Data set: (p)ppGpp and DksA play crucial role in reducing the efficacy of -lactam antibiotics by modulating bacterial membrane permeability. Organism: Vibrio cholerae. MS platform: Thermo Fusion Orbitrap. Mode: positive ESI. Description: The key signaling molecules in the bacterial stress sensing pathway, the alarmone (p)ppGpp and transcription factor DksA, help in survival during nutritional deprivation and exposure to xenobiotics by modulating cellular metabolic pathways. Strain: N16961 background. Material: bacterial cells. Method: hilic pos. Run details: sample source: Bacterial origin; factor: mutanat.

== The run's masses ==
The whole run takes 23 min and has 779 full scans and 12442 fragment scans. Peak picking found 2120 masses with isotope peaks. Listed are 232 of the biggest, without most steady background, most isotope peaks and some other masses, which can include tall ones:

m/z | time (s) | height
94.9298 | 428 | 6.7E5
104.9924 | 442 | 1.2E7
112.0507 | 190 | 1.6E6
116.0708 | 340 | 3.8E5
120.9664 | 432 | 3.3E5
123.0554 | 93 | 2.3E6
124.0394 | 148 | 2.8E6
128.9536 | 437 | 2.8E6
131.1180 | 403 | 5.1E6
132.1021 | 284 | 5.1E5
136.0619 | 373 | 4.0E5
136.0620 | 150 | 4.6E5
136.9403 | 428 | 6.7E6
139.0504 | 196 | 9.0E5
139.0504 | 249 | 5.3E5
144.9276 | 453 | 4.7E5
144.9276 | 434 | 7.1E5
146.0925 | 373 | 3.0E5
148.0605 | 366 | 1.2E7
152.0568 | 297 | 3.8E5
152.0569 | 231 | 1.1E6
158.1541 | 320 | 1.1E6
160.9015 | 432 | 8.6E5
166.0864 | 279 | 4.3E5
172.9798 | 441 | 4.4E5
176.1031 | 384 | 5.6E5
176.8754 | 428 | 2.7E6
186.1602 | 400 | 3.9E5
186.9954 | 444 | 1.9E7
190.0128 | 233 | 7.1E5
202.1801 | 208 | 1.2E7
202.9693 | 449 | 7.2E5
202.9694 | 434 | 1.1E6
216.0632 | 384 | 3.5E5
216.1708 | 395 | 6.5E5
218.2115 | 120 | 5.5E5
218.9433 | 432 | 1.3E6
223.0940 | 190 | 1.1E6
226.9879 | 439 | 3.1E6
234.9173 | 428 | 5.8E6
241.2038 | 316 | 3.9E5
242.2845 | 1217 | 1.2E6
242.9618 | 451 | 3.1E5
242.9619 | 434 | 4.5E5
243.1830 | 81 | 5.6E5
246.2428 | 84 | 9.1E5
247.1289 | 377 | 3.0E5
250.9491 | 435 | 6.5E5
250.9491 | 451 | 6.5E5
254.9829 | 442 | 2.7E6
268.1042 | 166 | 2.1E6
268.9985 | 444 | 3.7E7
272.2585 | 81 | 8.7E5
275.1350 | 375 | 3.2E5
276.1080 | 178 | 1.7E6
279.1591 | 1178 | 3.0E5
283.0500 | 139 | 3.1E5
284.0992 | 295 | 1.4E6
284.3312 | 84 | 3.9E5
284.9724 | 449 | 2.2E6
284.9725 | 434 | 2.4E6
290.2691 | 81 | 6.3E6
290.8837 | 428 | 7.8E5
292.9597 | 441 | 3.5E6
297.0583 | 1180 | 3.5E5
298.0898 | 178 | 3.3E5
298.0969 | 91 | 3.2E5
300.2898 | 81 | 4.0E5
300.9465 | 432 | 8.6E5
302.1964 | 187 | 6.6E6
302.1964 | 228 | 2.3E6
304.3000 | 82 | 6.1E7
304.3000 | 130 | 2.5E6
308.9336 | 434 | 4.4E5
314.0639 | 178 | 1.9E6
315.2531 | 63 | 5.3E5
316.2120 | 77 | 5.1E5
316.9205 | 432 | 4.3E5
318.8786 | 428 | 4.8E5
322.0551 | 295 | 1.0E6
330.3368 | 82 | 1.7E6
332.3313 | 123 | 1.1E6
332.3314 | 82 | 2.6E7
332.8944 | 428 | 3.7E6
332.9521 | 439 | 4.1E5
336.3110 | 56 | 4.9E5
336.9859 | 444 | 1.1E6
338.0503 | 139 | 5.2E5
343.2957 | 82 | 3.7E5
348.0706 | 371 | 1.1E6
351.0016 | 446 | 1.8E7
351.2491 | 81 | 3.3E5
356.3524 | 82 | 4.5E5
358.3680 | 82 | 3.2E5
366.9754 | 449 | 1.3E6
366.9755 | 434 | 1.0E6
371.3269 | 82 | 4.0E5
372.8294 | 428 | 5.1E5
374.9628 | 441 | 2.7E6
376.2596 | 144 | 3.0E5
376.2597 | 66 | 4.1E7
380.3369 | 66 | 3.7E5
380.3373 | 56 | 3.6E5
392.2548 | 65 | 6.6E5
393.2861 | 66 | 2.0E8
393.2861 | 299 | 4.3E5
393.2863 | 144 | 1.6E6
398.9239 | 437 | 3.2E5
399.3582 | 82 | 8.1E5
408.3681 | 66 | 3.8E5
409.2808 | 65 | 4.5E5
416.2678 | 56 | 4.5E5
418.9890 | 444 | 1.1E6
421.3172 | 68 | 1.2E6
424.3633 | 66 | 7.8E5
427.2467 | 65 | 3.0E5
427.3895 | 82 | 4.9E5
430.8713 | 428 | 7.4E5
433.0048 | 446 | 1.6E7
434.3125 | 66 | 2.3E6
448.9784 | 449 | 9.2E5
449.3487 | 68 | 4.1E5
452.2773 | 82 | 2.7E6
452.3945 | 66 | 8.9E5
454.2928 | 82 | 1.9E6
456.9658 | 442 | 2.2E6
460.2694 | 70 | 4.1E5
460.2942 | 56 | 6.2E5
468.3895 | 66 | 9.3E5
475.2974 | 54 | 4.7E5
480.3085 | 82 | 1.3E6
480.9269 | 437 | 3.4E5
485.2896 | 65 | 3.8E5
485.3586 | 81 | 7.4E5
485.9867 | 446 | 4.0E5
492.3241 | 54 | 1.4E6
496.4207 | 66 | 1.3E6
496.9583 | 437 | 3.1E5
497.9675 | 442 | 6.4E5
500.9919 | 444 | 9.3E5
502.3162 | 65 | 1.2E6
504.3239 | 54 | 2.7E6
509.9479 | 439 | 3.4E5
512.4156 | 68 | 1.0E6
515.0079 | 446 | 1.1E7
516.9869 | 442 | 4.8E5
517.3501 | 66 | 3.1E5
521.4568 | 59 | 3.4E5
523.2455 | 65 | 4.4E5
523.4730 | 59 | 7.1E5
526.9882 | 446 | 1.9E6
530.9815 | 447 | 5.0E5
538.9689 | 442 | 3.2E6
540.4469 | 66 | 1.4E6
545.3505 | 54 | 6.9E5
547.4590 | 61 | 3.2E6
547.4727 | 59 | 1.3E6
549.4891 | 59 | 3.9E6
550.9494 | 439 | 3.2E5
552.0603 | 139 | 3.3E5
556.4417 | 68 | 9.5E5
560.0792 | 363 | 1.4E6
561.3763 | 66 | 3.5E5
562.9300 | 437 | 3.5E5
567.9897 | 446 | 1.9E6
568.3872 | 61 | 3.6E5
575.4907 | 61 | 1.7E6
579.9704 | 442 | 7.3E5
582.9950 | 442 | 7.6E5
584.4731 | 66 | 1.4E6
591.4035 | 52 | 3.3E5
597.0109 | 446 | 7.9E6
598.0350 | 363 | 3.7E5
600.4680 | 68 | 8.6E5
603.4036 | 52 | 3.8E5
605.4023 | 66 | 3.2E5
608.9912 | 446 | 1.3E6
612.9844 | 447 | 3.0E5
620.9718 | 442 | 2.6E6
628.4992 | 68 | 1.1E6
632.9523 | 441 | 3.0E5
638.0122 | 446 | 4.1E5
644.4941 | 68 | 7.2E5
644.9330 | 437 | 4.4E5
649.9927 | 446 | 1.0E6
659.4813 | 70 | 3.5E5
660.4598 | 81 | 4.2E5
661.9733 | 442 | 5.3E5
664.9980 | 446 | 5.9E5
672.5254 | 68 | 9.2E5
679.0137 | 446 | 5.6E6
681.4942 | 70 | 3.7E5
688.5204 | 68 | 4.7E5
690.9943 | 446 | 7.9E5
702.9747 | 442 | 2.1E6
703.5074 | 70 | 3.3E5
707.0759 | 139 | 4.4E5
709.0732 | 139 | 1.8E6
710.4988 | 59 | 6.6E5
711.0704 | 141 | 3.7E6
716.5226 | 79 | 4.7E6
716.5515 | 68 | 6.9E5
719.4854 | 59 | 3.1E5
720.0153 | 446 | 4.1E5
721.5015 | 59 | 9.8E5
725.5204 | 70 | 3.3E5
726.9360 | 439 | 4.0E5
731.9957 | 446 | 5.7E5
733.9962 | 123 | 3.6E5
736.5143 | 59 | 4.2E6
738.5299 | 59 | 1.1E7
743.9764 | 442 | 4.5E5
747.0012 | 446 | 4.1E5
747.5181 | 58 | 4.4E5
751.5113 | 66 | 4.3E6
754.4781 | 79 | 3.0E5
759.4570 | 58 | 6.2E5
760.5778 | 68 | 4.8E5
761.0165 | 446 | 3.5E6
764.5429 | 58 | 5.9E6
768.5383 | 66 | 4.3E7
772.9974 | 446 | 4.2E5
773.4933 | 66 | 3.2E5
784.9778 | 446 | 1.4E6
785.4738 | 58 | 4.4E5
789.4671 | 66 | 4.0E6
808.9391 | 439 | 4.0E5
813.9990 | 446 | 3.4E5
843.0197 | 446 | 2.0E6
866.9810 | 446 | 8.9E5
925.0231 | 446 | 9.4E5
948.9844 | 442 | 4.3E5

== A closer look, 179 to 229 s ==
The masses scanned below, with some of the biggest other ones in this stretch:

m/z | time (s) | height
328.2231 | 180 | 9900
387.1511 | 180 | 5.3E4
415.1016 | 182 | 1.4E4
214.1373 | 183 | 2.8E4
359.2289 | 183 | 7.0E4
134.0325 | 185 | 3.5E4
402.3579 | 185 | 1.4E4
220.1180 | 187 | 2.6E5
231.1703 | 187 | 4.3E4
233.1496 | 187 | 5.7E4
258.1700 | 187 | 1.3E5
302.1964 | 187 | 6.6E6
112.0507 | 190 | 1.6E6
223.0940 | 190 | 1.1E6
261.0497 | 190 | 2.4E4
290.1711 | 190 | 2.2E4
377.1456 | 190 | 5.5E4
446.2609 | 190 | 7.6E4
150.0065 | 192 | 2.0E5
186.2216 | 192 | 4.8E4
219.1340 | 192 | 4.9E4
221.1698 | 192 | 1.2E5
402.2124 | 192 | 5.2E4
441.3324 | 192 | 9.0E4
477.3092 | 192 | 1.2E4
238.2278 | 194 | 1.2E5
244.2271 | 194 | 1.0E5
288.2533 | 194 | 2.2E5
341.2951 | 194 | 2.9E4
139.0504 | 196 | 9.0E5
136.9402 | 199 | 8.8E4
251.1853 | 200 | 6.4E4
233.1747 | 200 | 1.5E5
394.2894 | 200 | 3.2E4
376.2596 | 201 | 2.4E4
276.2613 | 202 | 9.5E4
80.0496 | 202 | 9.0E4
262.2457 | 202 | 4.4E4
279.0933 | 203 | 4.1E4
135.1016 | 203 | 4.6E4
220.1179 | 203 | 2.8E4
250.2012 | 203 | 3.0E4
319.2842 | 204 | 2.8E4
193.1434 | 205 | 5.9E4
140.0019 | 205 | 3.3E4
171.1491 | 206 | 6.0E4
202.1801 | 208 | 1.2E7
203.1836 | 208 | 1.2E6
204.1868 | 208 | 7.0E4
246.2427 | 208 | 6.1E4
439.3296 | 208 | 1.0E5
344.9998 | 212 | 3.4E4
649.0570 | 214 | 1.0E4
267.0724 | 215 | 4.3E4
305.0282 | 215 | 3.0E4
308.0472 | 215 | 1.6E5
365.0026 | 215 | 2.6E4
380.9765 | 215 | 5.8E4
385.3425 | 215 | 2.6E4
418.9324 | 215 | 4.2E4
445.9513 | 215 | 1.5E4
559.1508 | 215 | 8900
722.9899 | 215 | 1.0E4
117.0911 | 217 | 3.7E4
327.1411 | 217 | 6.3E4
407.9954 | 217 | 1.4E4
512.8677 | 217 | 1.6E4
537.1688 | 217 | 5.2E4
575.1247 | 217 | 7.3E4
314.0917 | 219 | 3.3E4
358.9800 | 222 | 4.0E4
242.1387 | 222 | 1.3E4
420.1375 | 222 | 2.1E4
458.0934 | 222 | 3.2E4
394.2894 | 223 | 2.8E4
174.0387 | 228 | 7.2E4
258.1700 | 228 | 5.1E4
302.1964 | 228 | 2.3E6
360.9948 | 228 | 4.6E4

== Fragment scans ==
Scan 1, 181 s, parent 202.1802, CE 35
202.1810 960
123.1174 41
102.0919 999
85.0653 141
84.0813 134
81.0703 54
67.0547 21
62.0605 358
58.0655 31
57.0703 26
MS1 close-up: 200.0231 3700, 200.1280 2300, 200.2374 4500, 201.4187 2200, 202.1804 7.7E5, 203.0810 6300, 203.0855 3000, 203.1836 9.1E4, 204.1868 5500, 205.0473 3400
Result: Putatively 4-Hydroxy-1-(2-hydroxyethyl)-2,2,6,6-tetramethylpiperidine (C11H23NO2, [M+H]+): CC1(C)CC(O)CC(C)(C)N1CCO Isomers are not excluded.
Peak formulas, by exact mass:
  57.0703 C4H9+
  58.0655 C3H8N+
  62.0605 C2H8NO+
  67.0547 C5H7+
  81.0703 C6H9+
  84.0813 C5H10N+ tetrahydropyridinium (piperidine type)
  85.0653 C5H9O+
  102.0919 C5H12NO+
  123.1174 C9H15+
  202.1810 C11H24NO2+ (precursor)

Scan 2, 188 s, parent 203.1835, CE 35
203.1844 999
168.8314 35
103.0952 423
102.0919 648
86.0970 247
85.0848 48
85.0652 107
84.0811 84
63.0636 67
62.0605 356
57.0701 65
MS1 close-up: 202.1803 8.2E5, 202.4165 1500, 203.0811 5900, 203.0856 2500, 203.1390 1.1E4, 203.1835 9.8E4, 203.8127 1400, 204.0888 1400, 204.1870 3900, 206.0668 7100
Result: Ion formula C11H24NO2+; adduct and structure open. Likely class: Piperidines. What was isolated is the M+1 isotope of that ion.

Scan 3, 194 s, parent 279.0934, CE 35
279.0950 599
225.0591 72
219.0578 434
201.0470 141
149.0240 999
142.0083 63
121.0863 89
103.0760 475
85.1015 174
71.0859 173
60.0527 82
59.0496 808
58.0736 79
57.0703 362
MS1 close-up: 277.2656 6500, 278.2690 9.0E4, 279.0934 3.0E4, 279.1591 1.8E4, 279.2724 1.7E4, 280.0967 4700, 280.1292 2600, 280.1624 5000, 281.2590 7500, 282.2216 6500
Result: Ion formula probably C18H16OP+. The spectrum may be mixed.

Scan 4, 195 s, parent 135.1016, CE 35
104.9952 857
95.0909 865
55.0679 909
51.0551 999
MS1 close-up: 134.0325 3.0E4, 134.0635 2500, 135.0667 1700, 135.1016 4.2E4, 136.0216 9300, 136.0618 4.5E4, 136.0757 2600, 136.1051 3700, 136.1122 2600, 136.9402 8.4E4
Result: Ion formula probably C6H15O3+. Much of the strong signal is not assigned to this ion.

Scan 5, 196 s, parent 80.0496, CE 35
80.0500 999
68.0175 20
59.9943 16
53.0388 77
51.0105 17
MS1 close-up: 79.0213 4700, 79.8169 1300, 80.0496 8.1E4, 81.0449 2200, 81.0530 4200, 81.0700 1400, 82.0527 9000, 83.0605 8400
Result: C5H6N+; most likely C5H5N as [M+H]+. No structure assigned.
Possible structures for C5H5N [M+H]+ (probability):
  0.43 Pyridine, c1ccncc1
  0.57 none of these
Peak formulas, by exact mass:
  51.0105 C3HN+•
  53.0388 C4H5+
  80.0500 C5H6N+ (precursor)

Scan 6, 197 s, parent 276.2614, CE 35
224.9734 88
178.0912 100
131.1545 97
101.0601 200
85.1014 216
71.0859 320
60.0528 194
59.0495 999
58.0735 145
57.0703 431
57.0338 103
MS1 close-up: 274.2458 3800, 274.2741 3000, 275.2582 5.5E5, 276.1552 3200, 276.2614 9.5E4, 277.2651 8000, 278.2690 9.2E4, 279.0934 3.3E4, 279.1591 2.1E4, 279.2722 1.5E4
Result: C16H35O3+; most likely C16H34O3 as [M+H]+. No structure assigned. What was isolated is the M+1 isotope of that ion.

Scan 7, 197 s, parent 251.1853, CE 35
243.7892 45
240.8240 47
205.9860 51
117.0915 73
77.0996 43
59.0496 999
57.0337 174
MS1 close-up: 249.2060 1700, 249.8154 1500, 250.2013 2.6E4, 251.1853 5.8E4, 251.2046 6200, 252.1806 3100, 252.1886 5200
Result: [M+H]+ of C12H26O5; a weak lead is Tetrapropylene glycol, CC(O)COC(C)COC(C)COC(C)CO or something close to it. Likely class: Organooxygen compounds.
Possible structures for C12H26O5 [M+H]+ (probability):
  0.38 Tetrapropylene glycol, CC(O)COC(C)COC(C)COC(C)CO
  0.07 CC(O)COCC(C)OC(C)COCC(C)O
  0.06 1-[2-[2-(2-hydroxypropoxy)propoxy]propoxy]propan-2-ol, CC(O)COCC(C)OCC(C)OCC(C)O
  0.04 3-[3-[3-(3-hydroxypropoxy)propoxy]propoxy]propan-1-ol, OCCCOCCCOCCCOCCCO
  0.45 none of these
Peak formulas, by exact mass:
  57.0337 C3H5O+
  59.0496 C3H7O+
  117.0915 C6H13O2+

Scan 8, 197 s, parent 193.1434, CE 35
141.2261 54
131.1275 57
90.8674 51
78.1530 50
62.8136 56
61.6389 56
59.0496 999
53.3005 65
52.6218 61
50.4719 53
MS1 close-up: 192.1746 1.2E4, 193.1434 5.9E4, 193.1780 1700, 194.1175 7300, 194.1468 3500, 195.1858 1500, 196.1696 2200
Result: Ion formula probably C9H21O4+.
Peak formulas, by exact mass:
  59.0496 C3H7O+

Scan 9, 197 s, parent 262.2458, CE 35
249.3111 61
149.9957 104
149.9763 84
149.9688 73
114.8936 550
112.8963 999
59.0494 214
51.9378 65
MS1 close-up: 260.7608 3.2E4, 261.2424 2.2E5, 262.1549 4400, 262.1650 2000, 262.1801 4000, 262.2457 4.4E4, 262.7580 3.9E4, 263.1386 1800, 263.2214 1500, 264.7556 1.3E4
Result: Ion formula C15H33O3+; adduct and structure open. What was isolated is the M+1 isotope of that ion. The spectrum may be mixed.

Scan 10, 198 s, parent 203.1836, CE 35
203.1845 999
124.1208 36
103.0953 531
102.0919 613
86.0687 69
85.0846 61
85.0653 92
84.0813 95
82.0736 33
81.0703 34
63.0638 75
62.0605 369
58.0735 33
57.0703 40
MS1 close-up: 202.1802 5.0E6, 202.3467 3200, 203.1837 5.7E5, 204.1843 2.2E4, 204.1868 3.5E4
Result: Ion formula C11H24NO2+; adduct and structure open. Likely class: Piperidines. What was isolated is the M+1 isotope of that ion.

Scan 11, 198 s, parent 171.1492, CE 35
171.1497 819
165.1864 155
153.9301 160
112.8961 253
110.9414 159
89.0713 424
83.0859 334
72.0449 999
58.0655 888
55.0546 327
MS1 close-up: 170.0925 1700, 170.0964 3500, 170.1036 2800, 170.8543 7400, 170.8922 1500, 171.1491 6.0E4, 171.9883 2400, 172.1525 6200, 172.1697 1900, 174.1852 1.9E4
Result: C9H19N2O+; most likely C9H18N2O as [M+H]+. No structure assigned.
Peak formulas, by exact mass:
  55.0546 C4H7+
  58.0655 C3H8N+
  72.0449 C3H6NO+
  83.0859 C6H11+
  89.0713 C3H9N2O+
  171.1497 C9H19N2O+ (precursor)

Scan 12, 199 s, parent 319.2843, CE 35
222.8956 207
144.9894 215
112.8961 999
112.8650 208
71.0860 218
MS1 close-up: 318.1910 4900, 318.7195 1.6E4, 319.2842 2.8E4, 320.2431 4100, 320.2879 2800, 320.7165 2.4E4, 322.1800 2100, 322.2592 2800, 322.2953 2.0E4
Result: Ion formula probably C18H39O4+. This ion alone may not settle the call. Much of the strong signal is not assigned to this ion.

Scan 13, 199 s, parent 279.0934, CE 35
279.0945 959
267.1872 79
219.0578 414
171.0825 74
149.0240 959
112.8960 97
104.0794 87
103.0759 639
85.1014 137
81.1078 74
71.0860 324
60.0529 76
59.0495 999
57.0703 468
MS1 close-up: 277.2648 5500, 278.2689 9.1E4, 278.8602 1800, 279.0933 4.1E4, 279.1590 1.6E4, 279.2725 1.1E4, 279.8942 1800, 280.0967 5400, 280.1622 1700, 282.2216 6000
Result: Ion formula probably C18H16OP+.

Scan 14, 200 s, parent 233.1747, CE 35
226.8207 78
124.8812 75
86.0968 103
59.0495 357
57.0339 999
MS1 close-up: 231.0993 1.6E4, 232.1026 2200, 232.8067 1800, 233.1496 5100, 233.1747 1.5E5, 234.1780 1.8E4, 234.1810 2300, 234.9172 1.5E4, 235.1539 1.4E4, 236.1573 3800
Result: No formula scored well. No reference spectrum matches.

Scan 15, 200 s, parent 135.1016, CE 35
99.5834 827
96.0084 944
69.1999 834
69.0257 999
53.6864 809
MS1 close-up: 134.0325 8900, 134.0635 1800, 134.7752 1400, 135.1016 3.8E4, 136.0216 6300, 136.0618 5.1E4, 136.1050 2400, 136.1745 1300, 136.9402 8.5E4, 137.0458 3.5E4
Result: Ion formula probably C6H15O3+. A better scan would help confirm this. Much of the strong signal is not assigned to this ion.

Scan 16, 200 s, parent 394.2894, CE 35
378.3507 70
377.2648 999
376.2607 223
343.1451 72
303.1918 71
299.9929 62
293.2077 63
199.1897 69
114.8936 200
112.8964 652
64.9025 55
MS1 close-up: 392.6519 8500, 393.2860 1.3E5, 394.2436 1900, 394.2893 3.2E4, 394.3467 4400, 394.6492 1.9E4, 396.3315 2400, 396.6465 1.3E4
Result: Ion formula probably C21H37N4O3+. What was isolated is the M+1 isotope of that ion.

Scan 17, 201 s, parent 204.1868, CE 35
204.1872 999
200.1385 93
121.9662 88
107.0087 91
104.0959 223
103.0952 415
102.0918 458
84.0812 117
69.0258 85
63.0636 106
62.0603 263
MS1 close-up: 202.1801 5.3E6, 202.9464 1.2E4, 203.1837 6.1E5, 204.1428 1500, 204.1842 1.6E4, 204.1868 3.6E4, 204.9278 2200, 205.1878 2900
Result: Ion formula probably C11H24NO2+. What was isolated is the M+2 isotope of that ion.

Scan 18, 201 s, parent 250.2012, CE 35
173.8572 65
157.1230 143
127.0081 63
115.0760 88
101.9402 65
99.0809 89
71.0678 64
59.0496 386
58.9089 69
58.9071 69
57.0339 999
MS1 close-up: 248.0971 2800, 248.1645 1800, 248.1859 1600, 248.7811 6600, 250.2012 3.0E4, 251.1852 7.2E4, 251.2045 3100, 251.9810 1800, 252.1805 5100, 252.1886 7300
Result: Ion formula probably C12H28NO4+.
Possible structures for C12H24O4 [M+NH4]+ (probability):
  0.31 C=CCOCC(C)OCC(C)OCC(C)O
  0.05 2-[2-(2-prop-2-enoxypropoxy)propoxy]propan-1-ol, C=CCOC(C)COC(C)COC(C)CO
  0.64 none of these
Peak formulas, by exact mass:
  57.0339 C3H5O+
  59.0496 C3H7O+
  99.0809 C6H11O+
  115.0760 C6H11O2+
  157.1230 C9H17O2+

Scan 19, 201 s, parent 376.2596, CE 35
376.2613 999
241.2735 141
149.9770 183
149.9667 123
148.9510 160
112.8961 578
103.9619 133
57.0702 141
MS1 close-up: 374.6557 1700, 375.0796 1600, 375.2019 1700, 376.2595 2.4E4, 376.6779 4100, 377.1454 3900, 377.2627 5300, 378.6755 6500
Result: Ion formula probably C21H34N3O3+. This ion alone may not settle the call. Much of the strong signal is not assigned to this ion.

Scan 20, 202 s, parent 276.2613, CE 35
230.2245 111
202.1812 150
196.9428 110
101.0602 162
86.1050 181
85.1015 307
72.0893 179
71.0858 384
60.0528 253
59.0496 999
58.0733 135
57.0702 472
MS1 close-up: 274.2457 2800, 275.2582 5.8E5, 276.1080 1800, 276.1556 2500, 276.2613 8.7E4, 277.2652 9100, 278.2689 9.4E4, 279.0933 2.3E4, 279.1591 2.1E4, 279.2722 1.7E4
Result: C16H35O3+; most likely C16H34O3 as [M+H]+. No structure assigned. What was isolated is the M+1 isotope of that ion.

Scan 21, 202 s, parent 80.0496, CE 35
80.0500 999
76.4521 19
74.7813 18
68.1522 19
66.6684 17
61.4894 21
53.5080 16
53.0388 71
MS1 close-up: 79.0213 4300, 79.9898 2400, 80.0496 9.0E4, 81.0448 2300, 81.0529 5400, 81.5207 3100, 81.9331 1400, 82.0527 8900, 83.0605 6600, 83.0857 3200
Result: Ion formula C5H6N+; adduct and structure open. A better scan would help confirm this.

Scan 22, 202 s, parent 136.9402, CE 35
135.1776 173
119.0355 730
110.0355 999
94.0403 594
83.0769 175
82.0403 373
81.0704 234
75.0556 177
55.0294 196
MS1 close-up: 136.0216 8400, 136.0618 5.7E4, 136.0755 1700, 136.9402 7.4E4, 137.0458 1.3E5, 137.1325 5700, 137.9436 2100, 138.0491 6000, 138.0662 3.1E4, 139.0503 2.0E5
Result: No formula scored well. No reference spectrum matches. The spectrum may be mixed.

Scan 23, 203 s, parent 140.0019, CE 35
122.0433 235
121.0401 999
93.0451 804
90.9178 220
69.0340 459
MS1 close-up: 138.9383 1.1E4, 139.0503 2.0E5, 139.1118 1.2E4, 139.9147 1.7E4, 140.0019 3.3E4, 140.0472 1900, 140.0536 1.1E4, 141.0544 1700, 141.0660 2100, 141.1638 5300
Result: No formula scored well. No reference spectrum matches.

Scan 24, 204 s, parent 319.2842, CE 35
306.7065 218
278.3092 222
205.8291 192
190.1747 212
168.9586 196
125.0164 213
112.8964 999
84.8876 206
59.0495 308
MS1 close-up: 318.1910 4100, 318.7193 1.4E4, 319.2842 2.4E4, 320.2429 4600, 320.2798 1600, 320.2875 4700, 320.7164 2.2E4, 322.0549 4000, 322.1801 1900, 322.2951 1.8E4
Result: Ion formula probably C18H39O4+. This ion alone may not settle the call. Much of the strong signal is not assigned to this ion.

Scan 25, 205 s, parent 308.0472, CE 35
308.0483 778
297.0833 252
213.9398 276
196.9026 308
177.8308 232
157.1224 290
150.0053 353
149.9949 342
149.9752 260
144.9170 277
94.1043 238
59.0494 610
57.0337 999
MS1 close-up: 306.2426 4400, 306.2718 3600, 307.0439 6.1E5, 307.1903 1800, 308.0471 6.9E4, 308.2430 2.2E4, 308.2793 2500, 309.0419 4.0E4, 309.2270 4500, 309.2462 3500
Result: No formula scored well. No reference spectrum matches.

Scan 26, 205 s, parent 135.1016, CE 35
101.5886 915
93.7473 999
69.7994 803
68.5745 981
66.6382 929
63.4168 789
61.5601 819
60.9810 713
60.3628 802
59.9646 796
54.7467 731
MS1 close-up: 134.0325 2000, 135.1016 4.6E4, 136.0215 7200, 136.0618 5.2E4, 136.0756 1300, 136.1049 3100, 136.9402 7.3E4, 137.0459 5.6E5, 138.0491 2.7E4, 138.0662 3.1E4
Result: Ion formula C6H15O3+; adduct and structure open. A better scan would help confirm this. Much of the strong signal is not assigned to this ion.

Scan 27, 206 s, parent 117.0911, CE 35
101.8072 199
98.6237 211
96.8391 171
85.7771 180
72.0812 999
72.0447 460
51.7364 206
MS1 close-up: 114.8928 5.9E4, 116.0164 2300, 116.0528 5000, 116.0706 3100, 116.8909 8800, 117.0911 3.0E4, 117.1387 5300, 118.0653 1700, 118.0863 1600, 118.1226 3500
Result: Ion formula probably C6H13O2+. Possibly formed in the source. Much of the strong signal is not assigned to this ion.

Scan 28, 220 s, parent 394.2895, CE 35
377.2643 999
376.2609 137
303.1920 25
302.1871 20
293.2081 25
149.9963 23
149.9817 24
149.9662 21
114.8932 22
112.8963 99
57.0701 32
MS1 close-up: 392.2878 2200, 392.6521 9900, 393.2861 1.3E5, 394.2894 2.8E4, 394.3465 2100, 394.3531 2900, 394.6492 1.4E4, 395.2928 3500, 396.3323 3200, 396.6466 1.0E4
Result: Ion formula probably C21H37N4O3+. What was isolated is the M+1 isotope of that ion.

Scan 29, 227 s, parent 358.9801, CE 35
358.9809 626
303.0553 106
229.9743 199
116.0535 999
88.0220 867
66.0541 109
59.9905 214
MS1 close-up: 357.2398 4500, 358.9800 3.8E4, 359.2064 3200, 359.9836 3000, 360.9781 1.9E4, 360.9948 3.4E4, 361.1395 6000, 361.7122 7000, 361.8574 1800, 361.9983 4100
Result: Likely aluminium adduct ion: AlC15H8O7S+.

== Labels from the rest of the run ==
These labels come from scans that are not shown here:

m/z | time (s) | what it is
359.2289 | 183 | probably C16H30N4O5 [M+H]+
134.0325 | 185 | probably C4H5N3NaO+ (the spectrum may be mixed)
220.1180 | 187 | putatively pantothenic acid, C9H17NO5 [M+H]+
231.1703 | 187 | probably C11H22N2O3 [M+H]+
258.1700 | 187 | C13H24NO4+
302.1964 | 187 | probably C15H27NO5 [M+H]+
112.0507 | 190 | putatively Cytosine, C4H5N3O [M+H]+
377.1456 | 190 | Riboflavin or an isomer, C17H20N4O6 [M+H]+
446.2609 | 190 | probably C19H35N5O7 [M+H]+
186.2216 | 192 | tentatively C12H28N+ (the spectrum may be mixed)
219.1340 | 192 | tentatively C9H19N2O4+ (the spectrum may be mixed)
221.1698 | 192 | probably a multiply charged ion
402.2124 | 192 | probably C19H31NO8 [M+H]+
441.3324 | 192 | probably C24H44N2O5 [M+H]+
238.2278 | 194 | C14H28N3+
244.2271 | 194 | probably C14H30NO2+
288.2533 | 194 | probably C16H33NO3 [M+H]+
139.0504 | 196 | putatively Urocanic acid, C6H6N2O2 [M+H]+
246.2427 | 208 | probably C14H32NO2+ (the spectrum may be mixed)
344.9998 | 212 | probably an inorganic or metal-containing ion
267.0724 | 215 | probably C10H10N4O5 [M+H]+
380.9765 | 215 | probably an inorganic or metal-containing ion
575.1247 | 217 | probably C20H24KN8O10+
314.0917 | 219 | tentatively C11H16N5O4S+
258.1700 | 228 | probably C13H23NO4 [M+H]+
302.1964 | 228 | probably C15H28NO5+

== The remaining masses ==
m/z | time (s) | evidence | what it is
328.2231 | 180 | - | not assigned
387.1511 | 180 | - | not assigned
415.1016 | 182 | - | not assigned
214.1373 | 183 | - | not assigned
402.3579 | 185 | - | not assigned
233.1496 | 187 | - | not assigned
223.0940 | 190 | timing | probably [2M+H]+ of the molecule that gives 112.0507 (putatively Cytosine)
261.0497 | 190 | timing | probably [2M+K]+ of the molecule that gives 112.0507 (putatively Cytosine)
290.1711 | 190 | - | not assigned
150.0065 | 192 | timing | probably [M+K]+ of the molecule that gives 112.0507 (putatively Cytosine)
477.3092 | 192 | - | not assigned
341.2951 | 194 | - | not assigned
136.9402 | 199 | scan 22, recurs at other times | not assigned (perhaps background, or a peak's tail)
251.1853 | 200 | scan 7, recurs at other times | tentatively Tetrapropylene glycol or an isomer, C12H26O5 [M+H]+, usually a lab contaminant (perhaps background, or a peak's tail)
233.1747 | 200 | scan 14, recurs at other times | not assigned (perhaps background, or a peak's tail)
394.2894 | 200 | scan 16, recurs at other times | perhaps an isotope peak of C21H37N4O3+ (perhaps background, or a peak's tail)
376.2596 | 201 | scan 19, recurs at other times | tentatively C21H34N3O3+ (the spectrum may be mixed) (perhaps background, or a peak's tail)
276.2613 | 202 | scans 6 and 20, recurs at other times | perhaps an isotope peak of C16H35O3+ (perhaps background, or a peak's tail)
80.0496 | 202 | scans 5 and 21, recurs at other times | probably C5H5N [M+H]+ (perhaps background, or a peak's tail)
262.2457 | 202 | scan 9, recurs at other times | perhaps an isotope peak of C15H33O3+ (perhaps background, or a peak's tail)
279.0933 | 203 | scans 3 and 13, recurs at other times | tentatively C18H16OP+ (the spectrum may be mixed) (perhaps background, or a peak's tail)
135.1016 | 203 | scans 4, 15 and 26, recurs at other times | tentatively C6H15O3+ (the spectrum may be mixed) (perhaps background, or a peak's tail)
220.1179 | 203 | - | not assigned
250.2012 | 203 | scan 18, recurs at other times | tentatively C12H28NO4+ (perhaps background, or a peak's tail)
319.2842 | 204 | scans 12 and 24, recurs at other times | tentatively C18H39O4+ (the spectrum may be mixed) (perhaps background, or a peak's tail)
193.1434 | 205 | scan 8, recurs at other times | tentatively C9H21O4+ (perhaps background, or a peak's tail)
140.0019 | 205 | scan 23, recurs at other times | not assigned (perhaps background, or a peak's tail)
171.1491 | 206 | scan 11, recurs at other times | probably C9H18N2O [M+H]+ (perhaps background, or a peak's tail)
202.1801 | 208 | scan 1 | putatively 4-Hydroxy-1-(2-hydroxyethyl)-2,2,6,6-tetramethylpiperidine, C11H23NO2 [M+H]+, usually a lab contaminant
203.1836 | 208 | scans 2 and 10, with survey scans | probably an isotope peak of 202.1801
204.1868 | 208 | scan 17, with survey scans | probably an isotope peak of 202.1801
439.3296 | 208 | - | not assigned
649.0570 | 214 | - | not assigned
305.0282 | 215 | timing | probably [M+K]+ of the molecule that gives 267.0724 (C10H10N4O5)
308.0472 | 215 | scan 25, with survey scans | probably an isotope peak of 307.0441
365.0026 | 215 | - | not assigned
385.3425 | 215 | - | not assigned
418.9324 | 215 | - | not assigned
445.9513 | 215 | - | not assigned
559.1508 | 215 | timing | probably [M+Na]+ of the molecule that gives 575.1247 (C20H24N8O10)
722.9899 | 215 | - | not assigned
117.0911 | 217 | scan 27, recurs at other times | tentatively C6H13O2+ (the spectrum may be mixed) (perhaps background, or a peak's tail)
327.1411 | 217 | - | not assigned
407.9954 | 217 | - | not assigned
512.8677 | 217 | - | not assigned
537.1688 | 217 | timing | probably [M+H]+ of the molecule that gives 575.1247 (C20H24N8O10)
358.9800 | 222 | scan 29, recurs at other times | probably an aluminium adduct ion (perhaps background, or a peak's tail)
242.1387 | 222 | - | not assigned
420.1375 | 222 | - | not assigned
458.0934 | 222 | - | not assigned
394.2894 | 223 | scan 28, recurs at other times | perhaps an isotope peak of C21H37N4O3+ (perhaps background, or a peak's tail)
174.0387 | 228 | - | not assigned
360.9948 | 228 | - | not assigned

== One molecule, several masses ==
- At 190 s, 4 masses probably come from one molecule, putatively Cytosine (C4H5N3O): 112.0507 [M+H]+, 150.0065 [M+K]+, 223.0940 [2M+H]+ and 261.0497 [2M+K]+.
- At 215 s, 2 masses probably come from one molecule, C10H10N4O5: 267.0724 [M+H]+ and 305.0282 [M+K]+.
- At 217 s, 3 masses probably come from one molecule, C20H24N8O10: 575.1247 [M+K]+, 537.1688 [M+H]+ and 559.1508 [M+Na]+.